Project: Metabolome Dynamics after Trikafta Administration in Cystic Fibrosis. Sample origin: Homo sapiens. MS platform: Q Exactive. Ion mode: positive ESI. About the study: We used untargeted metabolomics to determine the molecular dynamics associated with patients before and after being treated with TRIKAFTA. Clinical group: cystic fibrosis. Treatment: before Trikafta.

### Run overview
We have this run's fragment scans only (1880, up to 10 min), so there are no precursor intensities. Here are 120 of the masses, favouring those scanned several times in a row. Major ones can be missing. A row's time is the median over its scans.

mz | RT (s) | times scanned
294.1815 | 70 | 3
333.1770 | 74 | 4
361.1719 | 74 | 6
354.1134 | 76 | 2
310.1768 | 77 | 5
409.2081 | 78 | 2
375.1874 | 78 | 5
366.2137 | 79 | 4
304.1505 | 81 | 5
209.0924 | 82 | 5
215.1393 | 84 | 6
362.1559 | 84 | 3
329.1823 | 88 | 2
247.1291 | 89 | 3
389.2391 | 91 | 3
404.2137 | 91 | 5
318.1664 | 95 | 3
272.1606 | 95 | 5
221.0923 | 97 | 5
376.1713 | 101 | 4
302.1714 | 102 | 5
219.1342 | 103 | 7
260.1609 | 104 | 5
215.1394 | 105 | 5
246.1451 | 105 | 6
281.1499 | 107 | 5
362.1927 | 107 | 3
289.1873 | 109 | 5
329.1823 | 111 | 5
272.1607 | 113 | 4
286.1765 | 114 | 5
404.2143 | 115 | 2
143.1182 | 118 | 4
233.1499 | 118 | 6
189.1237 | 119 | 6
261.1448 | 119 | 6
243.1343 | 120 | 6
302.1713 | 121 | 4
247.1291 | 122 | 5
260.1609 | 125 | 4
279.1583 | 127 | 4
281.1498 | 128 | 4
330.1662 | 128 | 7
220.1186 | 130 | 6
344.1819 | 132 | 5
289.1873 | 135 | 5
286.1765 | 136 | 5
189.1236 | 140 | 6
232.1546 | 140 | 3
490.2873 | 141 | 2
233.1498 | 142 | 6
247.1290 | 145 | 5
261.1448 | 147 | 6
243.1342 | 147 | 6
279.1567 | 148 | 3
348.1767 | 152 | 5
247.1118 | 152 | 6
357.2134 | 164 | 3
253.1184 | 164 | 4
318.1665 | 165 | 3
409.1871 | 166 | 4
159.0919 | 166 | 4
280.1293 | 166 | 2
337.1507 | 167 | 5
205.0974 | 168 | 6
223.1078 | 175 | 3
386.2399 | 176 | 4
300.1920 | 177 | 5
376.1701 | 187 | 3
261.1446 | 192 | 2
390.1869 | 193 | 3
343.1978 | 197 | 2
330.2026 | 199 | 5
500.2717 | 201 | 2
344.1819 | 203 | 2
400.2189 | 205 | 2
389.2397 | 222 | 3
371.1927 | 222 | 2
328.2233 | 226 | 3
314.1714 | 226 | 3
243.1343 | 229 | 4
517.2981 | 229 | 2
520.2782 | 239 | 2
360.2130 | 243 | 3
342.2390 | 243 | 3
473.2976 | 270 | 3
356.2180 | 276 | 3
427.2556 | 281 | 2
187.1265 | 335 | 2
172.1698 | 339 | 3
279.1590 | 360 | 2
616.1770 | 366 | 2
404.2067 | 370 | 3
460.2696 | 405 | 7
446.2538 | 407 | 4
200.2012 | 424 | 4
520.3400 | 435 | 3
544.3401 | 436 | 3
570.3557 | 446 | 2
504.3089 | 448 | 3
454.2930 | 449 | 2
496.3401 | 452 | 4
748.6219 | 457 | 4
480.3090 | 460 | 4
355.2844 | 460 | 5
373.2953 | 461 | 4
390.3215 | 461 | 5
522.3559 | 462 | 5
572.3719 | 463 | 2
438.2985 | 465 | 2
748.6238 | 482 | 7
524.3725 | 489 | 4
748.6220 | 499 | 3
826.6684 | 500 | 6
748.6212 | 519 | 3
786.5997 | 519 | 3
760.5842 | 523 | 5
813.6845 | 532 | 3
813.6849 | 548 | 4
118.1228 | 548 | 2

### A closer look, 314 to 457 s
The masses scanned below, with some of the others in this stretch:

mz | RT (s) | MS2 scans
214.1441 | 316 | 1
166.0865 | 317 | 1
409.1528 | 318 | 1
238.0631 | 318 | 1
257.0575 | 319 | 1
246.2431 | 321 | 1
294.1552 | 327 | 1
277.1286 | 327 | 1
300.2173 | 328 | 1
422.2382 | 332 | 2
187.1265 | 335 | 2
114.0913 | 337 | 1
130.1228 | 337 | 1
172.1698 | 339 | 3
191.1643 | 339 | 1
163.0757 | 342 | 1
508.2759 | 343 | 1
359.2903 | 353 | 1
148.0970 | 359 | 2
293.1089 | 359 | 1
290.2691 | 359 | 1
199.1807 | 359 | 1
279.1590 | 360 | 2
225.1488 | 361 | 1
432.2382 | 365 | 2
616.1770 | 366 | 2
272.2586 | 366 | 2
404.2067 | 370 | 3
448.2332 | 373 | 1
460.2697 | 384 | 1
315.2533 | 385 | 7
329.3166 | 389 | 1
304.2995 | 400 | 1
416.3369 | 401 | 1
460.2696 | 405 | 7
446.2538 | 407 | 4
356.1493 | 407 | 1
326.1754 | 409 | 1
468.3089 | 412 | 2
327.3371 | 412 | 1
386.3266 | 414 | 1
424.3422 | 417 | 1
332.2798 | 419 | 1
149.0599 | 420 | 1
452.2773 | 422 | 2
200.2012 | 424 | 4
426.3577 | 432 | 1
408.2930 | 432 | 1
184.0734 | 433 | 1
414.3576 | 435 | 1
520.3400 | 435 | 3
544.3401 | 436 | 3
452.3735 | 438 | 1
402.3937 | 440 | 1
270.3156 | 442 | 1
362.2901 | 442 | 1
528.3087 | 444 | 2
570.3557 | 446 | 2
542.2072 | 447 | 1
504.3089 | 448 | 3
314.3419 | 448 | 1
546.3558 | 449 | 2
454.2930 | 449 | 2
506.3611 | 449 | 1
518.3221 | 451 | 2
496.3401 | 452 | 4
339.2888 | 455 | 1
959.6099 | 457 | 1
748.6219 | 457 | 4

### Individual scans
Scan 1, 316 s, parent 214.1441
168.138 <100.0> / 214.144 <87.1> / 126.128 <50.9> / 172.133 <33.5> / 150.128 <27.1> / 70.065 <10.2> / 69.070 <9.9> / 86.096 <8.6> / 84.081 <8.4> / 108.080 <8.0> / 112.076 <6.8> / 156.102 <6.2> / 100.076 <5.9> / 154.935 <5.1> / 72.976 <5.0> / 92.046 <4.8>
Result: Likely formula C11H19NO3 ([M+H]+, ion C11H20NO3+). Likely class: Carboxylic acids and derivatives.
Assigned peaks: 214.144 C11H20NO3+ precursor | 172.133 C9H18NO2+ | 168.138 C10H18NO+ | 156.102 C8H14NO2+ | 150.128 C10H16N+ | 126.128 C8H16N+ | 112.076 C6H10NO+ | 108.080 C7H10N+ | 100.076 C5H10NO+ | 86.096 C5H12N+ | 84.081 C5H10N+ | 70.065 C4H8N+ | 69.070 C5H9+
Ranked candidates for C11H19NO3 [M+H]+: 4-methyl-2-[[(Z)-4-oxopent-2-en-2-yl]amino]pentanoic acid, CC(=O)C=C(C)NC(CC(C)C)C(=O)O, p=0.30 | CCC(C)C(NC(C)=CC(C)=O)C(=O)O (in silico), p=0.03 | not listed, p=0.67

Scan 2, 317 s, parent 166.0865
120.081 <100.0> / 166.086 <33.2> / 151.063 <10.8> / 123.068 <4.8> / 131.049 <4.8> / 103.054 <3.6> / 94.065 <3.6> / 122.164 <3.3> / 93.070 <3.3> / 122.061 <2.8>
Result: Likely formula C9H11NO2 ([M+H]+, ion C9H12NO2+).
Assigned peaks: 166.086 C9H12NO2+ precursor | 151.063 C8H9NO2+• | 131.049 C9H7O+ | 120.081 C8H10N+
Ranked candidates for C9H11NO2 [M+H]+: Phenylalanine, NC(Cc1ccccc1)C(=O)O, p=0.37 | not listed, p=0.63

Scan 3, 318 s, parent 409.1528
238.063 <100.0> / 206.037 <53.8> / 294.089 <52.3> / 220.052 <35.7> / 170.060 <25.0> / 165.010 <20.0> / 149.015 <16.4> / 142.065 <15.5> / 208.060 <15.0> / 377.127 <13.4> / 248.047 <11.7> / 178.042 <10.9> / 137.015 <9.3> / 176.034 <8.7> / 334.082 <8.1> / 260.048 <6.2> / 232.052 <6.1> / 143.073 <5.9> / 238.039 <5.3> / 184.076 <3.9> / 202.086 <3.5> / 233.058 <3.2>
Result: Level 2: amlodipine | C20H25ClN2O5 | [M+H]+ | N1C(C)=C(C(=O)OC)C(c2ccccc2Cl)C(C(=O)OCC)=C1COCCN. (Organoheterocyclic compounds > Pyridines and derivatives).
Assigned peaks: 377.127 C19H22ClN2O4+ | 294.089 C15H17ClNO3+ | 260.048 C14H11ClNO2+ | 248.047 C13H11ClNO2+ | 238.063 C12H13ClNO2+ | 233.058 C10H14ClO4+ | 232.052 C13H11ClNO+ | 220.052 C12H11ClNO+ | 208.060 C10H10NO4+ | 206.037 C11H9ClNO+ | 184.076 C12H10NO+ | 178.042 C10H9ClN+ | 176.034 C9H6NO3+ | 170.060 C11H8NO+ | 165.010 C9H6ClO+ | 149.015 C9H6Cl+ | 142.065 C10H8N+ | 137.015 C8H6Cl+

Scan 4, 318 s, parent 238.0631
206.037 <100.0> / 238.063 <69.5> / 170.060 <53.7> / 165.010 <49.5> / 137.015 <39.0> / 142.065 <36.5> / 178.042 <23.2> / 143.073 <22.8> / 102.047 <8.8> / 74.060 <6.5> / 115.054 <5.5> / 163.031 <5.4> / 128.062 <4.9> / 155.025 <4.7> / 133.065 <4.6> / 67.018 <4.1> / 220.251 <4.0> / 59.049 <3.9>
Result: Likely formula C12H12ClNO2 ([M+H]+, ion C12H13ClNO2+).
Assigned peaks: 238.063 C12H13ClNO2+ precursor | 206.037 C11H9ClNO+ | 178.042 C10H9ClN+ | 170.060 C11H8NO+ | 165.010 C9H6ClO+ | 163.031 C10H8Cl+ | 155.025 C8H8ClO+ | 143.073 C10H9N+• | 142.065 C10H8N+ | 137.015 C8H6Cl+ | 133.065 C9H9O+ | 115.054 C9H7+ | 74.060 C3H8NO+ | 67.018 C4H3O+

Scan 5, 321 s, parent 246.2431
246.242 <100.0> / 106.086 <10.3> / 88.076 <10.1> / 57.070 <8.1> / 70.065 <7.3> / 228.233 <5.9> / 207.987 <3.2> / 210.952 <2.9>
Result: Composition C14H32NO2+; not identified further.
Assigned peaks: 246.242 C14H32NO2+ precursor | 228.233 C14H30NO+ | 57.070 C4H9+

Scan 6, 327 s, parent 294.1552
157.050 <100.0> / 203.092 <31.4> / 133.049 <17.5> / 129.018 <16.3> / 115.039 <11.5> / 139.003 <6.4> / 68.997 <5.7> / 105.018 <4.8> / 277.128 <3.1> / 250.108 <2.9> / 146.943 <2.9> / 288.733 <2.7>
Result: [M+NH4]+, C12H20O7, CCOC(=O)CC(O)(CC(=O)OCC)C(=O)OCC, Triethyl citrate [level 2]. (Organic acids and derivatives > Carboxylic acids and derivatives).
Assigned peaks: 203.092 C9H15O5+ | 157.050 C7H9O4+ | 133.049 C5H9O4+ | 129.018 C5H5O4+ | 115.039 C5H7O3+ | 105.018 C3H5O4+ | 68.997 C3HO2+

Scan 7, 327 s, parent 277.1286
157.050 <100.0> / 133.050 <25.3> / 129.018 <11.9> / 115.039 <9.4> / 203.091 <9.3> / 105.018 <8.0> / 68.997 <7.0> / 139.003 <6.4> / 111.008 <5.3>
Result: Elutes with scan 6, and together they fit one molecule, C12H20O7, as [M+NH4]+ there and [M+H]+ here. Putatively Triethyl citrate (C12H20O7, [M+H]+): CCOC(=O)CC(O)(CC(=O)OCC)C(=O)OCC. Belongs to Organic acids and derivatives / Carboxylic acids and derivatives.
Assigned peaks: 203.091 C9H15O5+ | 157.050 C7H9O4+ | 133.050 C5H9O4+ | 129.018 C5H5O4+ | 115.039 C5H7O3+ | 111.008 C5H3O3+ | 105.018 C3H5O4+ | 68.997 C3HO2+

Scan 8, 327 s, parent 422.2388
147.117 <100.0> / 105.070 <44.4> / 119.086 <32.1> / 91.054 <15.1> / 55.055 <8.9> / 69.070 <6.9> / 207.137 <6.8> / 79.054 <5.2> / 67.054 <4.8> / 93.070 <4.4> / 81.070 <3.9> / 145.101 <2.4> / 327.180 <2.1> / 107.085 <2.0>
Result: Likely formula C19H32O9 ([M+NH4]+, ion C19H36NO9+).
Assigned peaks: 207.137 C13H19O2+ | 147.117 C11H15+ | 119.086 C9H11+ | 105.070 C8H9+ | 93.070 C7H9+ | 91.054 C7H7+ | 79.054 C6H7+ | 69.070 C5H9+ | 67.054 C5H7+ | 55.055 C4H7+

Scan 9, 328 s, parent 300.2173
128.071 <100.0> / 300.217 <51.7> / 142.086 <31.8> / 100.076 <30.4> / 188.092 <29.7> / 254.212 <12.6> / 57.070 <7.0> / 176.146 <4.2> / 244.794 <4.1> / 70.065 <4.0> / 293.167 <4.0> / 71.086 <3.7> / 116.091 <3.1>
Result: Likely formula C16H29NO4 ([M+H]+, ion C16H30NO4+). Likely class: Carboxylic acids and derivatives.
Assigned peaks: 300.217 C16H30NO4+ precursor | 254.212 C15H28NO2+ | 188.092 C8H14NO4+ | 142.086 C7H12NO2+ | 128.071 C6H10NO2+ | 100.076 C5H10NO+ | 57.070 C4H9+
Ranked candidates for C16H29NO4 [M+H]+: 4-(2-ethylhexoxy)-4-oxo-2-pyrrolidin-1-ylbutanoic acid, CCCCC(CC)COC(=O)CC(C(=O)O)N1CCCC1, p=0.22 | CCCCC(CC)COC(=O)CCN1CCCC1C(=O)O (in silico), p=0.08 | not listed, p=0.70

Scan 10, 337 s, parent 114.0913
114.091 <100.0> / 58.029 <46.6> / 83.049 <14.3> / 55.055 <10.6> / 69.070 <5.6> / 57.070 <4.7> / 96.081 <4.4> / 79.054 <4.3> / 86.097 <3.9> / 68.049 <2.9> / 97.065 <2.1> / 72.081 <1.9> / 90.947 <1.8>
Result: Composition C6H12NO+; not identified further. Possibly formed in the source.
Assigned peaks: 114.091 C6H12NO+ precursor | 97.065 C6H9O+ | 96.081 C6H10N+ | 86.097 C5H12N+ | 83.049 C5H7O+ | 79.054 C6H7+ | 72.081 C4H10N+ | 69.070 C5H9+ | 68.049 C4H6N+ | 58.029 C2H4NO+ | 57.070 C4H9+ | 55.055 C4H7+

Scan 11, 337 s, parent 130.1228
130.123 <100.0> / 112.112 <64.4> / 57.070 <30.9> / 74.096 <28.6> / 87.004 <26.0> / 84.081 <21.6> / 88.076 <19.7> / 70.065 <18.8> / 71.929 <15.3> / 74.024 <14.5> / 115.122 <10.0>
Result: Composition C7H16NO+; not identified further. Possibly formed in the source.
Assigned peaks: 130.123 C7H16NO+ precursor | 112.112 C7H14N+ | 88.076 C4H10NO+ | 84.081 C5H10N+ | 74.096 C4H12N+ | 70.065 C4H8N+ | 57.070 C4H9+

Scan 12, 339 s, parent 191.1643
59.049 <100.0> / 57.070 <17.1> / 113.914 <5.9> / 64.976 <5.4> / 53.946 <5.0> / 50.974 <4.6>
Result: Likely formula C10H22O3 ([M+H]+, ion C10H23O3+).
Assigned peaks: 59.049 C3H7O+ | 57.070 C4H9+
Ranked candidates for C10H22O3 [M+H]+: 3-(3-butoxypropoxy)propan-1-ol, CCCCOCCCOCCCO (in silico), p=0.13 | 3-[3-(2-methylpropoxy)propoxy]propan-1-ol, CC(C)COCCCOCCCO, p=0.04 | not listed, p=0.83

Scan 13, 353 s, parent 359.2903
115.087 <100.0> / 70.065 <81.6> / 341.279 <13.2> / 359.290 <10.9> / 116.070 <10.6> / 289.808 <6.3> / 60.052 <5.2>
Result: [M+H]+ of C19H38N2O4; probably 3-hydroxytetradecanoyl ornithine, CCCCCCCCCCCC(O)CC(=O)NC(CCCN)C(=O)O or a near isomer. Likely class: Carboxylic acids and derivatives.
Assigned peaks: 359.290 C19H39N2O4+ precursor | 341.279 C19H37N2O3+ | 116.070 C5H10NO2+ | 115.087 C5H11N2O+ | 70.065 C4H8N+

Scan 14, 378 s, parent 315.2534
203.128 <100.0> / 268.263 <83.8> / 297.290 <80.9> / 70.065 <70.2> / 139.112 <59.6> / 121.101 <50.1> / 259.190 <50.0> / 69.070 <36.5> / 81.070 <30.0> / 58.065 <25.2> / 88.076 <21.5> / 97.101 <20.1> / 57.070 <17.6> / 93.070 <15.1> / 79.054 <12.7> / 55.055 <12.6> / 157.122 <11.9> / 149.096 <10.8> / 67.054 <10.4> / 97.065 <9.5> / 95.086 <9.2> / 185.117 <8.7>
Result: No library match. No formula scored well. Neutral losses: C4H8 to 259.190. Fragments with one fitting formula: 139.112 C9H15O+, 97.101 C7H13+, 97.065 C6H9O+, 95.086 C7H11+, 93.070 C7H9+, 88.076 C4H10NO+, 81.070 C6H9+, 79.054 C6H7+, 70.065 C4H8N+, 69.070 C5H9+, 67.054 C5H7+, 58.065 C3H8N+, 57.070 C4H9+, 55.055 C4H7+.

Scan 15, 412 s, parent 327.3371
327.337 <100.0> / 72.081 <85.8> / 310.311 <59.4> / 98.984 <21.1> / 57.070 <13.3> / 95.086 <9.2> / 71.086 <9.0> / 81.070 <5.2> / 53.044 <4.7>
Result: [M+H]+ of C20H42N2O. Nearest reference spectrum palmitoylputrescine, CCCCCCCCCCCCCCCC(=O)NCCCCN; the fit is partial, so an isomer is as likely. Chain isomers are possible. (Lipids and lipid-like molecules / Fatty Acyls).
Assigned peaks: 327.337 C20H43N2O+ precursor | 310.311 C20H40NO+ | 95.086 C7H11+ | 81.070 C6H9+ | 72.081 C4H10N+ | 71.086 C5H11+ | 57.070 C4H9+

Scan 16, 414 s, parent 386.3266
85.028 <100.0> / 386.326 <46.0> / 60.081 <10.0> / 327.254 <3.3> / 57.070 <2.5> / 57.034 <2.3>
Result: CAR 15:0, C22H43NO4, [M+H]+; acylcarnitine by its class-specific fragments.
Assigned peaks: 386.326 C22H44NO4+ precursor | 85.028 C4H5O2+ | 60.081 C3H10N+

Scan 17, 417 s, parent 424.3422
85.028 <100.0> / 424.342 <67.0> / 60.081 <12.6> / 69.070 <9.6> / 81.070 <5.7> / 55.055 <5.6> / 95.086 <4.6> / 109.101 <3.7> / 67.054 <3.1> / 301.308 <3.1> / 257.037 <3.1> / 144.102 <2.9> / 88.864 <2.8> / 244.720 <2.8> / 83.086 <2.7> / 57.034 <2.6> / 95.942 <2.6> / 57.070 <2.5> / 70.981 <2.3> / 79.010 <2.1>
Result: Composition C25H46NO4+; not identified further. Likely class: Fatty Acyls.
Assigned peaks: 424.342 C25H46NO4+ precursor | 95.086 C7H11+ | 85.028 C4H5O2+ | 81.070 C6H9+ | 69.070 C5H9+ | 60.081 C3H10N+ | 55.055 C4H7+

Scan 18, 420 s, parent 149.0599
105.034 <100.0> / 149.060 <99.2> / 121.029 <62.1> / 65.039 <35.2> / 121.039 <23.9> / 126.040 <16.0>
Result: Likely formula C9H8O2 ([M+H]+, ion C9H9O2+).
Assigned peaks: 149.060 C9H9O2+ precursor | 121.029 C7H5O2+ | 105.034 C7H5O+ | 65.039 C5H5+
Ranked candidates for C9H8O2 [M+H]+: Vinyl benzoate, C=COC(=O)c1ccccc1, p=0.37 | 2H-1,5-benzodioxepine, C1=COc2ccccc2OC1, p=0.15 | not listed, p=0.48

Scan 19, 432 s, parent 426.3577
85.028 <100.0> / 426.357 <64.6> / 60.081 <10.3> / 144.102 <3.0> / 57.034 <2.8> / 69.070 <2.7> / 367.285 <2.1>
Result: Composition C25H48NO4+; not identified further. Likely class: Fatty Acyls.
Assigned peaks: 426.357 C25H48NO4+ precursor | 85.028 C4H5O2+ | 60.081 C3H10N+

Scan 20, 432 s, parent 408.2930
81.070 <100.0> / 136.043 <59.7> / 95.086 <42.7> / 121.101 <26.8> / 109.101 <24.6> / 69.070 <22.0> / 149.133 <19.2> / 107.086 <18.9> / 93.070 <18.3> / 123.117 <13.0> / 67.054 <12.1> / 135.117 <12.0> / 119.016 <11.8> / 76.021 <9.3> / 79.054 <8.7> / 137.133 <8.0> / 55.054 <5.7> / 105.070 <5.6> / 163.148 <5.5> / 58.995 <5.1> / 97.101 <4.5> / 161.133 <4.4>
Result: Likely formula C24H41NO2S ([M+H]+, ion C24H42NO2S+). Likely class: Prenol lipids.
Assigned peaks: 163.148 C12H19+ | 161.133 C12H17+ | 149.133 C11H17+ | 137.133 C10H17+ | 136.043 C4H10NO2S+ | 135.117 C10H15+ | 123.117 C9H15+ | 121.101 C9H13+ | 119.016 C4H7O2S+ | 109.101 C8H13+ | 107.086 C8H11+ | 105.070 C8H9+ | 97.101 C7H13+ | 95.086 C7H11+ | 93.070 C7H9+ | 81.070 C6H9+ | 79.054 C6H7+ | 76.021 C2H6NS+ | 69.070 C5H9+ | 67.054 C5H7+ | 58.995 C2H3S+ | 55.054 C4H7+
Ranked candidates for C24H41NO2S [M+H]+: COC(=O)C(N)CSCC=C(C)CCC=C(C)CCC=C(C)CCC=C(C)C, p=0.37 | COC(=O)C(CS)NCC=C(C)CCC=C(C)CCC=C(C)CCC=C(C)C, p=0.04 | COC(=O)C(N)CSC(C=C(C)CCC=C(C)C)CC=C(C)CCC=C(C)C, p=0.03 | not listed, p=0.56

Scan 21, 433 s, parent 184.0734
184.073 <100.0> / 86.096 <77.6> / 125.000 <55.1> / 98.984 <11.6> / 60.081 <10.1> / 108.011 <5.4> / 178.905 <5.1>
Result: Composition C5H15NO4P+; not identified further. Possibly formed in the source.
Assigned peaks: 184.073 C5H15NO4P+ precursor | 125.000 C2H6O4P+ | 98.984 H4O4P+ | 86.096 C5H12N+ | 60.081 C3H10N+

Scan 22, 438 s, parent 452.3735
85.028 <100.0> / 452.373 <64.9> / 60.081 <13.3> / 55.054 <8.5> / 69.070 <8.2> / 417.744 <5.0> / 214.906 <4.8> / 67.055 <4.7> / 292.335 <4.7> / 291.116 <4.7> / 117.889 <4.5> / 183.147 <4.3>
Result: Composition C27H50NO4+; not identified further. Likely class: Fatty Acyls.
Assigned peaks: 452.373 C27H50NO4+ precursor | 85.028 C4H5O2+ | 69.070 C5H9+ | 67.055 C5H7+ | 60.081 C3H10N+ | 55.054 C4H7+

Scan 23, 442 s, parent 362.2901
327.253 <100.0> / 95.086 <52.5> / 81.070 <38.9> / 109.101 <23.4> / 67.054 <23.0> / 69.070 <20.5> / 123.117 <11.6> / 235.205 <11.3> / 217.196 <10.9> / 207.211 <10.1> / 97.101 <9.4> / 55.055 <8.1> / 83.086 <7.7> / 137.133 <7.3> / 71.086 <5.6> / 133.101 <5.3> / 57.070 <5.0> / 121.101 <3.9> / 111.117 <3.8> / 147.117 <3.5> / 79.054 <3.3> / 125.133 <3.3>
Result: Composition C19H40NO5+; not identified further.
Assigned peaks: 327.253 C19H35O4+ | 235.205 C16H27O+ | 217.196 C16H25+ | 137.133 C10H17+ | 133.101 C10H13+ | 123.117 C9H15+ | 109.101 C8H13+ | 97.101 C7H13+ | 95.086 C7H11+ | 83.086 C6H11+ | 81.070 C6H9+ | 71.086 C5H11+ | 69.070 C5H9+ | 67.054 C5H7+ | 57.070 C4H9+ | 55.055 C4H7+

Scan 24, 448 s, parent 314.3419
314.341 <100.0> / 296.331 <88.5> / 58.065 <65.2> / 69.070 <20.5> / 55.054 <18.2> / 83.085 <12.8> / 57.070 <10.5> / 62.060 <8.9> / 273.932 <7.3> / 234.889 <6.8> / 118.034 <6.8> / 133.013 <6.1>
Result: Likely formula C20H43NO ([M+H]+, ion C20H44NO+).
Assigned peaks: 314.341 C20H44NO+ precursor | 296.331 C20H42N+ | 83.085 C6H11+ | 69.070 C5H9+ | 62.060 C2H8NO+ | 58.065 C3H8N+ | 57.070 C4H9+ | 55.054 C4H7+

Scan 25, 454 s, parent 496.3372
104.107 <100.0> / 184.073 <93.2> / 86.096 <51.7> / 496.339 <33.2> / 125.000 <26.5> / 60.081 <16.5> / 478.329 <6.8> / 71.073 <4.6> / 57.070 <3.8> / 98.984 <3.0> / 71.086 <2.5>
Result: Composition C24H51NO7P+; not identified further. Likely class: Glycerophospholipids.
Assigned peaks: 496.339 C24H51NO7P+ precursor | 478.329 C24H49NO6P+ | 184.073 C5H15NO4P+ | 125.000 C2H6O4P+ | 104.107 C5H14NO+ | 86.096 C5H12N+ | 60.081 C3H10N+

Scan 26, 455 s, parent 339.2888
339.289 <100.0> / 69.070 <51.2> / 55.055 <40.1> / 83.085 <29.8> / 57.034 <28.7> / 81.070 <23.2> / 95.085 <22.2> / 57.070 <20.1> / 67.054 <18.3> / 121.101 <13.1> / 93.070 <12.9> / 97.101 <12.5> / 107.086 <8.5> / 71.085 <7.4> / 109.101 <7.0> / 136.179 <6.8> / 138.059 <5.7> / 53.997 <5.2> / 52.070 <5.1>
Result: Composition C21H39O3+; not identified further. Likely class: Glycerolipids.
Assigned peaks: 339.289 C21H39O3+ precursor | 121.101 C9H13+ | 109.101 C8H13+ | 107.086 C8H11+ | 97.101 C7H13+ | 95.085 C7H11+ | 93.070 C7H9+ | 83.085 C6H11+ | 81.070 C6H9+ | 71.085 C5H11+ | 69.070 C5H9+ | 67.054 C5H7+ | 57.070 C4H9+ | 57.034 C3H5O+ | 55.055 C4H7+

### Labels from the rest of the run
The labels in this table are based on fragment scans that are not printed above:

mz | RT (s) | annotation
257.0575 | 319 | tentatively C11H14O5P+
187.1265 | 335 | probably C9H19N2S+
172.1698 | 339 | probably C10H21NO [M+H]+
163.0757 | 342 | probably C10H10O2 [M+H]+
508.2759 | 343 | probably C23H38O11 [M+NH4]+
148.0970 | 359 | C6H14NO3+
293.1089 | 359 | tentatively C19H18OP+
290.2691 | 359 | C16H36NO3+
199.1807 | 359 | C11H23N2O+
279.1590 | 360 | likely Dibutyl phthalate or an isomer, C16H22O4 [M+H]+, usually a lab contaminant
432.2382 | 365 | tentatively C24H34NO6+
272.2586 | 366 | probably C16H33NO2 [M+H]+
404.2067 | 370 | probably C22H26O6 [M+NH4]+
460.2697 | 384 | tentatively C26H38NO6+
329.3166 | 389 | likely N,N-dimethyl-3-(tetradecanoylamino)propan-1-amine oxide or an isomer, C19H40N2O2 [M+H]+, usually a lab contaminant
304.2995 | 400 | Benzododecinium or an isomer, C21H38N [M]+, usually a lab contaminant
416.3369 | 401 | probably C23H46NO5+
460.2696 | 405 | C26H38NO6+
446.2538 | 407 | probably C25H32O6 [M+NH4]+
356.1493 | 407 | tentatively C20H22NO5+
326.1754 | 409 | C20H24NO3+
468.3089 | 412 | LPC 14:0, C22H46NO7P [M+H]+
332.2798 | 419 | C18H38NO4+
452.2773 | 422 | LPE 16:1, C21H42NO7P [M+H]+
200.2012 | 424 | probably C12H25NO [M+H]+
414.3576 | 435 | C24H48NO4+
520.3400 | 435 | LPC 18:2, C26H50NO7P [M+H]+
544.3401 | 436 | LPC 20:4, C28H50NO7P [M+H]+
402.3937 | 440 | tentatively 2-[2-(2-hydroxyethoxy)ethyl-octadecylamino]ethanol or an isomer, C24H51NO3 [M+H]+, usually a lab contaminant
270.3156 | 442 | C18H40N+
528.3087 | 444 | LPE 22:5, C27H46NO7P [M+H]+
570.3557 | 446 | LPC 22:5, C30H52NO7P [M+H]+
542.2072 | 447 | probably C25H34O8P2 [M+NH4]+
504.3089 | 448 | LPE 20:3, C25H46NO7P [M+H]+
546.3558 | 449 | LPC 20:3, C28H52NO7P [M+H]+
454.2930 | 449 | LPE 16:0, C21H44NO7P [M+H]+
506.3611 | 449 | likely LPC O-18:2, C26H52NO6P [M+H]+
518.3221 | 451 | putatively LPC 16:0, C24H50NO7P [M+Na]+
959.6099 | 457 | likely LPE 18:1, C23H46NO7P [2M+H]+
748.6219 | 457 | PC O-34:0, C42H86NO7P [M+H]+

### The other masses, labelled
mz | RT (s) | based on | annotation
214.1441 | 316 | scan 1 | probably C11H19NO3 [M+H]+
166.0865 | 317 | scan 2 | probably C9H11NO2 [M+H]+
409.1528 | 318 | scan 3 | putatively amlodipine, C20H25ClN2O5 [M+H]+
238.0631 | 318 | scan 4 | probably C12H12ClNO2 [M+H]+
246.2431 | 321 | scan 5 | C14H32NO2+
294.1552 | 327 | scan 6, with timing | probably [M+NH4]+ of the molecule that gives 277.1286 (putatively Triethyl citrate), usually a lab contaminant
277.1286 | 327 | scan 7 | putatively Triethyl citrate, C12H20O7 [M+H]+, usually a lab contaminant
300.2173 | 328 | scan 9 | probably C16H29NO4 [M+H]+
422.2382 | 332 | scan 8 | probably C19H32O9 [M+NH4]+
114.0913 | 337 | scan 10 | C6H12NO+
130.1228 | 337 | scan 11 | C7H16NO+
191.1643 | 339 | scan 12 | probably C10H22O3 [M+H]+
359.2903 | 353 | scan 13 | likely 3-hydroxytetradecanoyl ornithine or an isomer, C19H38N2O4 [M+H]+
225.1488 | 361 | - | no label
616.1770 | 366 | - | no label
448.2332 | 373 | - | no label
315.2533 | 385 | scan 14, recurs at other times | no label (perhaps background, or a peak's tail)
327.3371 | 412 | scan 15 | tentatively palmitoylputrescine or an isomer, C20H42N2O [M+H]+
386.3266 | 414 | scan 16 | CAR 15:0, C22H43NO4 [M+H]+
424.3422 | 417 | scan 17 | C25H46NO4+
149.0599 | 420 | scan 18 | probably C9H8O2 [M+H]+
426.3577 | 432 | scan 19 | C25H48NO4+
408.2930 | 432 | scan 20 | probably C24H41NO2S [M+H]+
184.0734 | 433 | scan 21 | C5H15NO4P+
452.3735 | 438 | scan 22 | C27H50NO4+
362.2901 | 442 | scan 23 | C19H40NO5+
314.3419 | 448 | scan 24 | probably C20H43NO [M+H]+
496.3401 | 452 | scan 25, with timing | probably [M+H]+ of the molecule that gives 518.3221 (putatively LPC 16:0)
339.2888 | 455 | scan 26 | C21H39O3+

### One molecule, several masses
- At 327 s, 2 masses probably come from one molecule, putatively Triethyl citrate (C12H20O7), usually a lab contaminant: 277.1286 [M+H]+ and 294.1552 [M+NH4]+.
- At 451 s, 2 masses probably come from one molecule, putatively LPC 16:0 (C24H50NO7P): 518.3221 [M+Na]+ and 496.3401 [M+H]+.